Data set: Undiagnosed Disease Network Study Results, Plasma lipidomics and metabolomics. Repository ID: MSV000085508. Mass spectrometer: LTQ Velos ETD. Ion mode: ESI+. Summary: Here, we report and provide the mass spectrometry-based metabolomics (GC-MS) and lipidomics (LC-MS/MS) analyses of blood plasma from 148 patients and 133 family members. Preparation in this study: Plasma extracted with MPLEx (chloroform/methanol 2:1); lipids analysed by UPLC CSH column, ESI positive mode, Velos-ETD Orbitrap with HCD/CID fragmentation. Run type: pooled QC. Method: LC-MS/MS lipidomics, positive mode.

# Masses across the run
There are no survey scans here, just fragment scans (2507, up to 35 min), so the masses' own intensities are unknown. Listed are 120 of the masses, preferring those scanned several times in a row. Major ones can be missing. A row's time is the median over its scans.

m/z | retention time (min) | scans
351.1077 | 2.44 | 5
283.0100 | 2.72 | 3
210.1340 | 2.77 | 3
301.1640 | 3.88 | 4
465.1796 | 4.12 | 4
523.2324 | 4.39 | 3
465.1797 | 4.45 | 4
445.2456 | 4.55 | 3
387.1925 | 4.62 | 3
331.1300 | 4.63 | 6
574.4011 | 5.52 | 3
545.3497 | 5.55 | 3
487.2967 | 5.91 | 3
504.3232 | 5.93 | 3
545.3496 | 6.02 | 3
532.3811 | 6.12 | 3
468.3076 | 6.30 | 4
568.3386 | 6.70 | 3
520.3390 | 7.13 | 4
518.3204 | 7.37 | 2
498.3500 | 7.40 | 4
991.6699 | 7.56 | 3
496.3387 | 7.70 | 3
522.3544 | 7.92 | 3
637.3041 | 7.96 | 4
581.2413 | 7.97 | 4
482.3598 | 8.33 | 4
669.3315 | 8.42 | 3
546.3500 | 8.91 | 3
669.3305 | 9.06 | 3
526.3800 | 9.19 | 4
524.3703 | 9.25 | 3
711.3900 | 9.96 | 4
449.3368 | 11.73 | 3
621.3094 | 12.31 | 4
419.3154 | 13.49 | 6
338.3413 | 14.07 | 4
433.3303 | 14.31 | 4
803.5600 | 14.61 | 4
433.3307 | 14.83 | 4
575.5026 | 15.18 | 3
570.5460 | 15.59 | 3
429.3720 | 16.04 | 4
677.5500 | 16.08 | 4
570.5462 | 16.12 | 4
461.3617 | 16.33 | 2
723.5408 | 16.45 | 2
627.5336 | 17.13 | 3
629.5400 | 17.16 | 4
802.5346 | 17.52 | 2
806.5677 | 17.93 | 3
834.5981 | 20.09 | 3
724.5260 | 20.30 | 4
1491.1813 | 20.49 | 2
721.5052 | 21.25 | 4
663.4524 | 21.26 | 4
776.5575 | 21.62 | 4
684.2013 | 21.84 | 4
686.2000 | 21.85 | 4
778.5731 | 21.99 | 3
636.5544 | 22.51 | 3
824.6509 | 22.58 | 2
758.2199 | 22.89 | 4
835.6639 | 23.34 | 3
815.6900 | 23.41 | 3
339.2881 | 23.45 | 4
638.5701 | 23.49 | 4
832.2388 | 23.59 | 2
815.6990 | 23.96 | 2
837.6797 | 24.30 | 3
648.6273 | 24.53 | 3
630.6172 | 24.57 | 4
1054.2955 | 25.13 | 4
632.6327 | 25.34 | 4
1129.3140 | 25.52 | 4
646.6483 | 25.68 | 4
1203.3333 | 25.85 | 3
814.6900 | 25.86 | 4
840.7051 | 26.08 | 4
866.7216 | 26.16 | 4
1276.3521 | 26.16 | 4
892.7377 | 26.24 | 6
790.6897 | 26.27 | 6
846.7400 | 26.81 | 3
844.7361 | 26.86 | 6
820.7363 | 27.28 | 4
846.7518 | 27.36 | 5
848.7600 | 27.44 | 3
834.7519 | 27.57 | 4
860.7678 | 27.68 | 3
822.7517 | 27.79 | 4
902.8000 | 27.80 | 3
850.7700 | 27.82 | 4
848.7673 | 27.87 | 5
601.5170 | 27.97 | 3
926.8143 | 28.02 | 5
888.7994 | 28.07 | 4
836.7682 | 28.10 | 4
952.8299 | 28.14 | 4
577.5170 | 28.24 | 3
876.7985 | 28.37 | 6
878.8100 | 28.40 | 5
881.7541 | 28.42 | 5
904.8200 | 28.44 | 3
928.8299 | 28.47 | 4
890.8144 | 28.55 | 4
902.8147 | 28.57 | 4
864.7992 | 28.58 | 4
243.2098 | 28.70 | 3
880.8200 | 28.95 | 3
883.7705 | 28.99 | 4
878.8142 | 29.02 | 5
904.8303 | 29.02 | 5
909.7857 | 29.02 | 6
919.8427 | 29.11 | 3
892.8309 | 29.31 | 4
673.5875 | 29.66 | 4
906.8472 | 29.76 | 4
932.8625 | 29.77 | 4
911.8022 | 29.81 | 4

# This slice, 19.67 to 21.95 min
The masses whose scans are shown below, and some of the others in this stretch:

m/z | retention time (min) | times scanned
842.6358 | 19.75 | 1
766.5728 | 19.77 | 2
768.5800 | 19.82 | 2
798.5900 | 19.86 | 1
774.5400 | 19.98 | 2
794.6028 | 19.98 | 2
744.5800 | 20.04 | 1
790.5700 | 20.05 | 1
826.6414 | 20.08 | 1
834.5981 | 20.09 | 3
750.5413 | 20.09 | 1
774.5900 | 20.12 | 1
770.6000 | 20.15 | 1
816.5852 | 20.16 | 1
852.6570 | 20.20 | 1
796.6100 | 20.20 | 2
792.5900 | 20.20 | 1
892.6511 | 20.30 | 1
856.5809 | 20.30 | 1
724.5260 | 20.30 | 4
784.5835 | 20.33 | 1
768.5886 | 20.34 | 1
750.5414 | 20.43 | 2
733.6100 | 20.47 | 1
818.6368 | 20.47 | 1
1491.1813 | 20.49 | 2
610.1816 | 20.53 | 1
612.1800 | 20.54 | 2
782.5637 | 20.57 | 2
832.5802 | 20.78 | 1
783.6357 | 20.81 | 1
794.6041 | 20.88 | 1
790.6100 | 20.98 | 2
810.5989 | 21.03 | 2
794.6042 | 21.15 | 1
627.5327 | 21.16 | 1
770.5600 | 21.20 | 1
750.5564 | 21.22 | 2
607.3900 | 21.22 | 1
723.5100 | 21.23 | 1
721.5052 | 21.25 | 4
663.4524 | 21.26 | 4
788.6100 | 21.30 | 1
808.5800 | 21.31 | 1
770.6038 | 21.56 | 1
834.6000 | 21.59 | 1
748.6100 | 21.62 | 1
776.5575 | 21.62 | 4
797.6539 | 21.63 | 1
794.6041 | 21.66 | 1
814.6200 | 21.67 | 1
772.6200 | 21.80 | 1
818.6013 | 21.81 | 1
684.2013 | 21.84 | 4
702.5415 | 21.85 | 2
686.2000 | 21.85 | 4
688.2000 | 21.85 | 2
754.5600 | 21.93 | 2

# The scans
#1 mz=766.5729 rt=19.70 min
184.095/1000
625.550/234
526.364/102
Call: Ion formula probably C44H81NO7P+.

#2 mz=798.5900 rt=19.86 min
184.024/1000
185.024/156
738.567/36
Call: Ion formula probably C45H83NO8P+.

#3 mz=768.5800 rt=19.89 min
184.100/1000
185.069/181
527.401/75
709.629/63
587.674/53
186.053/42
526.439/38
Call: Ion formula probably C44H81NO7P+. What was isolated is the M+2 isotope of that ion.

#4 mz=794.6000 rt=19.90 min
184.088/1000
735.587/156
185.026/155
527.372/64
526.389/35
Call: A weak lead: PC 38:3, C46H86NO8P, [M+H-H2O]+. This scan alone may not settle the call. (p = 0.68)

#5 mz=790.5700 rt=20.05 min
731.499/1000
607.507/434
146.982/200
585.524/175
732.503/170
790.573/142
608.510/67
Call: Likely formula C44H82NO7P ([M+Na]+, ion C44H82NNaO7P+). (p = 0.77). Class: Glycerophospholipids.
Assigned peaks:
- 790.573 = precursor
- 731.499 = C41H73NaO7P+
- 585.524 = C39H69O3+
- 146.982 = C2H5NaO4P+

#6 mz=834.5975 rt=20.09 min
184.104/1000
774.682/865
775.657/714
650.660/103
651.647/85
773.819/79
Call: Ion formula probably C48H85NO8P+. Some main peaks are unassigned, so the spectrum may be mixed.

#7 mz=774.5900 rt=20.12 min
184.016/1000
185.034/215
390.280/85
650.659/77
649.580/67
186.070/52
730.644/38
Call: Ion formula probably C43H83NO8P+. What was isolated is the M+2 isotope of that ion. (p = 0.53)

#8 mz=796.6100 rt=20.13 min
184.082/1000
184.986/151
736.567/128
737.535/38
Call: Ion formula probably C46H85NO7P+. What was isolated is the M+2 isotope of that ion.

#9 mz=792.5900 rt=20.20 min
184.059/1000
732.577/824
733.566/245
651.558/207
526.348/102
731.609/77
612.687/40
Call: Likely the lipid PC 38:4 (C46H84NO8P, [M+H-H2O]+). (p = 0.80).
Assigned peaks:
- 651.558 = C43H73NO3+•
- 184.059 = C8H10NO4+

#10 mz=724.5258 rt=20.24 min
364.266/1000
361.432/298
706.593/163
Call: Ion formula probably C41H75NO7P+.

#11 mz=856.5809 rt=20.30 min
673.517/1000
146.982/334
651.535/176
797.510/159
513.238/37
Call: A weak lead: PC 40:6, C48H84NO8P, [M+Na]+. (p = 0.61).
Assigned peaks:
- 797.510 = C45H75NaO8P+
- 651.535 = C43H71O4+
- 146.982 = C2H5NaO4P+

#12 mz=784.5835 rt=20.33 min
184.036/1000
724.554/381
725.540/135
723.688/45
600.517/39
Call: Ion formula probably C44H83NO8P+. (p = 0.60).
Assigned peaks:
- 184.036 = C4H11NO5P+

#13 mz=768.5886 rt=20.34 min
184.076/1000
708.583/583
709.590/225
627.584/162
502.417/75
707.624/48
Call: Ion formula probably C44H83NO7P+. This scan alone may not settle the call. (p = 0.75).
Assigned peaks:
- 709.590 = C43H82O5P+
- 708.583 = C43H81O5P+•
- 627.584 = C39H80O3P+
- 184.076 = C12H10NO+

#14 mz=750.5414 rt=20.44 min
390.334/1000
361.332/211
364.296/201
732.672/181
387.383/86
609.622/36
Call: Ion formula C43H77NO7P+; adduct and structure open. This scan alone may not settle the call.

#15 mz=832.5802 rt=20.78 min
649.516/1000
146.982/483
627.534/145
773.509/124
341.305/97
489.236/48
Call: A weak lead: PC 38:4, C46H84NO8P, [M+Na]+. (p = 0.50).
Assigned peaks:
- 773.509 = C43H75NaO8P+
- 627.534 = C41H71O4+
- 489.236 = C25H39NaO6P+
- 341.305 = C21H41O3+
- 146.982 = C2H5NaO4P+

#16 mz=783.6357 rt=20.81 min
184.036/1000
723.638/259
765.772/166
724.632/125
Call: Likely formula C45H87N2O6P ([M+H]+, ion C45H88N2O6P+). This scan alone may not settle the call. (p = 0.77).
Assigned peaks:
- 184.036 = C4H11NO5P+

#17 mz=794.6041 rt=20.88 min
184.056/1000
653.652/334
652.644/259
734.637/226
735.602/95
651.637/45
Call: Ion formula probably C46H85NO7P+. This scan alone may not settle the call.

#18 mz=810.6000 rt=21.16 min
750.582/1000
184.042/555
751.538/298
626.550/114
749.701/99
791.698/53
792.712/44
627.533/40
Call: Likely formula C46H84NO8P ([M+H]+, ion C46H85NO8P+). (p = 0.77). Class: Glycerophospholipids.
Assigned peaks:
- 750.582 = C44H81NO6P+
- 626.550 = C41H72NO3+

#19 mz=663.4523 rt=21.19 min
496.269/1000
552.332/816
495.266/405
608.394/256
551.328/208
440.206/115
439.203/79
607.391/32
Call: Likely Tris(2,4-di-tert-butylphenyl)phosphate, CC(C)(C)c1ccc(OP(=O)(Oc2ccc(C(C)(C)C)cc2C(C)(C)C)Oc2ccc(C(C)(C)C)cc2C(C)(C)C)c(C(C)(C)C)c1 (C42H63O4P, [M+H]+).

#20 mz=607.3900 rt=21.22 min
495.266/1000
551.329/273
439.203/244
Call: Likely formula C38H55O4P ([M+H]+, ion C38H56O4P+). (p = 0.88). Class: Organic phosphoric acids and derivatives.
Chance of each structure for C38H55O4P [M+H]+:
- CC(C)(C)c1ccc(OP(=O)(Oc2ccc(C(C)(C)C)cc2C(C)(C)C)Oc2ccc(C(C)(C)C)cc2C(C)(C)C)cc1 (in silico) (0.16)
- (2-tert-butylphenyl) bis(2,4-ditert-butylphenyl) phosphate, CC(C)(C)c1ccc(OP(=O)(Oc2ccccc2C(C)(C)C)Oc2ccc(C(C)(C)C)cc2C(C)(C)C)c(C(C)(C)C)c1 (0.04)
- not listed (0.80)
Assigned peaks:
- 551.329 = C34H48O4P+
- 495.266 = C30H40O4P+
- 439.203 = C26H32O4P+

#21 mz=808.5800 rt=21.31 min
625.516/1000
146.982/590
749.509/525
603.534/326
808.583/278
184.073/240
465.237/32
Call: Ion formula probably C44H84NNaO8P+. (p = 0.64). Class: Glycerophospholipids.
Assigned peaks:
- 808.583 = precursor
- 749.509 = C41H75NaO8P+
- 603.534 = C39H71O4+
- 146.982 = C2H5NaO4P+

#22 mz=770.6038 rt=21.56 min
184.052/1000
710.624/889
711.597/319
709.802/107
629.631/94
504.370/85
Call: Ion formula C44H85NO7P+; adduct and structure open. This scan alone may not settle the call.

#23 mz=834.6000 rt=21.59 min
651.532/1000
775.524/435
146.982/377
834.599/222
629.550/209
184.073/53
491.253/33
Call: Ion formula probably C46H86NNaO8P+. (p = 0.59). Class: Glycerophospholipids.
Assigned peaks:
- 834.599 = precursor
- 775.524 = C43H77NaO8P+
- 629.550 = C41H73O4+
- 146.982 = C2H5NaO4P+

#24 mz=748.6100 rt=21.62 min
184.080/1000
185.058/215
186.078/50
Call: Ion formula probably C42H85NO7P+. What was isolated is the M+2 isotope of that ion.

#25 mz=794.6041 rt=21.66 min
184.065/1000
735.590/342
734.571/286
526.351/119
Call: A weak lead: PC 38:3, C46H86NO8P, [M+H-H2O]+. (p = 0.61).
Assigned peaks:
- 735.590 = C44H82NO5P+•

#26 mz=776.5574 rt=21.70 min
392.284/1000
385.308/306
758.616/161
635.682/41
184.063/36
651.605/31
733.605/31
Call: A weak lead: PE 40:5, C45H80NO8P, [M+H-H2O]+. (p = 0.57).
Assigned peaks:
- 385.308 = C26H41O2+

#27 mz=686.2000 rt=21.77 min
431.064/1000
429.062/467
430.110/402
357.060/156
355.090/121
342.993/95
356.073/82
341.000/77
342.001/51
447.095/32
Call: Likely siloxane background ion. This scan alone may not settle the call. (p = 0.93)

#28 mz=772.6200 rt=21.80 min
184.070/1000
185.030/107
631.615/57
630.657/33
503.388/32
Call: Ion formula probably C44H87NO7P+.

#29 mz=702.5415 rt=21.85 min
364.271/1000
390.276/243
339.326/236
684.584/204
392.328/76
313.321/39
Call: Ion formula C39H77NO7P+; adduct and structure open. This scan alone may not settle the call.

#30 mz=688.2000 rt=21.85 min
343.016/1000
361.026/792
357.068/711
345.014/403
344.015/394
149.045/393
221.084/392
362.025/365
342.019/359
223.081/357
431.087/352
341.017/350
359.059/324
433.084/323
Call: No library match. No formula scored well.

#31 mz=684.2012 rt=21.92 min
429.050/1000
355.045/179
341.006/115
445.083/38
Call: Likely siloxane background ion. This scan alone may not settle the call. (p = 0.93)

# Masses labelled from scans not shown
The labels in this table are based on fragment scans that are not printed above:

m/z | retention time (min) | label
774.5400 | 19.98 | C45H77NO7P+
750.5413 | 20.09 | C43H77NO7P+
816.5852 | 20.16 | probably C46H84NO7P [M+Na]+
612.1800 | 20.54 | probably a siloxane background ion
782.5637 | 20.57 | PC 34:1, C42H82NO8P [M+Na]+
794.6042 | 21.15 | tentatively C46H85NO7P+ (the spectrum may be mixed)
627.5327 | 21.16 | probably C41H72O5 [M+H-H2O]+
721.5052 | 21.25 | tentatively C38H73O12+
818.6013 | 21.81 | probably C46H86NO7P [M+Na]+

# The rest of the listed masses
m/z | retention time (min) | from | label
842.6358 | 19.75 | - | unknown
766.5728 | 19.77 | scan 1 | tentatively C44H81NO7P+
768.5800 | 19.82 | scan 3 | perhaps an isotope peak of C44H81NO7P+
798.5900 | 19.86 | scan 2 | perhaps an isotope peak of C45H83NO8P+
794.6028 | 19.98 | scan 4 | tentatively PC 38:3, C46H86NO8P [M+H-H2O]+
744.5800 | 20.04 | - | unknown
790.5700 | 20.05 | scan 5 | probably C44H82NO7P [M+Na]+
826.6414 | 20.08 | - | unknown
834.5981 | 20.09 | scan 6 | tentatively C48H85NO8P+ (the spectrum may be mixed)
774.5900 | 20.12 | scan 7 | perhaps an isotope peak of C43H83NO8P+
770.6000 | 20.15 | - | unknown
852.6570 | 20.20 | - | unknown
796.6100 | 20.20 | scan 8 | perhaps an isotope peak of C46H85NO7P+
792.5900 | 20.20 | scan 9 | likely PC 38:4, C46H84NO8P [M+H-H2O]+
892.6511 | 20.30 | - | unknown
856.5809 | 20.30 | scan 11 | tentatively PC 40:6, C48H84NO8P [M+Na]+
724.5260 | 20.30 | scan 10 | tentatively C41H75NO7P+
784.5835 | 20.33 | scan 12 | tentatively C44H83NO8P+
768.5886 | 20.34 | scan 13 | tentatively C44H83NO7P+
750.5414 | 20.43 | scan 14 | probably C43H77NO7P+
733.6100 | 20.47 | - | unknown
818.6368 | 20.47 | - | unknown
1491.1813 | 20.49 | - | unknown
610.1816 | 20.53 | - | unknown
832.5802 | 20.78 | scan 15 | tentatively PC 38:4, C46H84NO8P [M+Na]+
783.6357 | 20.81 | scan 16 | probably C45H87N2O6P [M+H]+
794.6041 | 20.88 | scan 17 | tentatively C46H85NO7P+
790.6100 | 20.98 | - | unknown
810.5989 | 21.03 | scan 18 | probably C46H84NO8P [M+H]+
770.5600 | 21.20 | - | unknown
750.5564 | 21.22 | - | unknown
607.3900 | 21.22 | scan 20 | probably C38H55O4P [M+H]+
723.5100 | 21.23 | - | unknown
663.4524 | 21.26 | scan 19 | likely Tris(2,4-di-tert-butylphenyl)phosphate, C42H63O4P [M+H]+, usually a lab contaminant
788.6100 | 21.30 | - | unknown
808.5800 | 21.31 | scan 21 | tentatively C44H84NNaO8P+
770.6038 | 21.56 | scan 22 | probably C44H85NO7P+
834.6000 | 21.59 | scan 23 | tentatively C46H86NNaO8P+
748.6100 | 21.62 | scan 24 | perhaps an isotope peak of C42H85NO7P+
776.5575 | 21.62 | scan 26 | tentatively PE 40:5, C45H80NO8P [M+H-H2O]+
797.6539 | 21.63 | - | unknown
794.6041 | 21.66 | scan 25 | tentatively PC 38:3, C46H86NO8P [M+H-H2O]+
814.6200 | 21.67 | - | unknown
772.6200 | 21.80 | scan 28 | tentatively C44H87NO7P+
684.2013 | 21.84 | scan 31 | probably a siloxane background ion
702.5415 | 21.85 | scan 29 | probably C39H77NO7P+
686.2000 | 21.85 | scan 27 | probably a siloxane background ion
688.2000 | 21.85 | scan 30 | unknown
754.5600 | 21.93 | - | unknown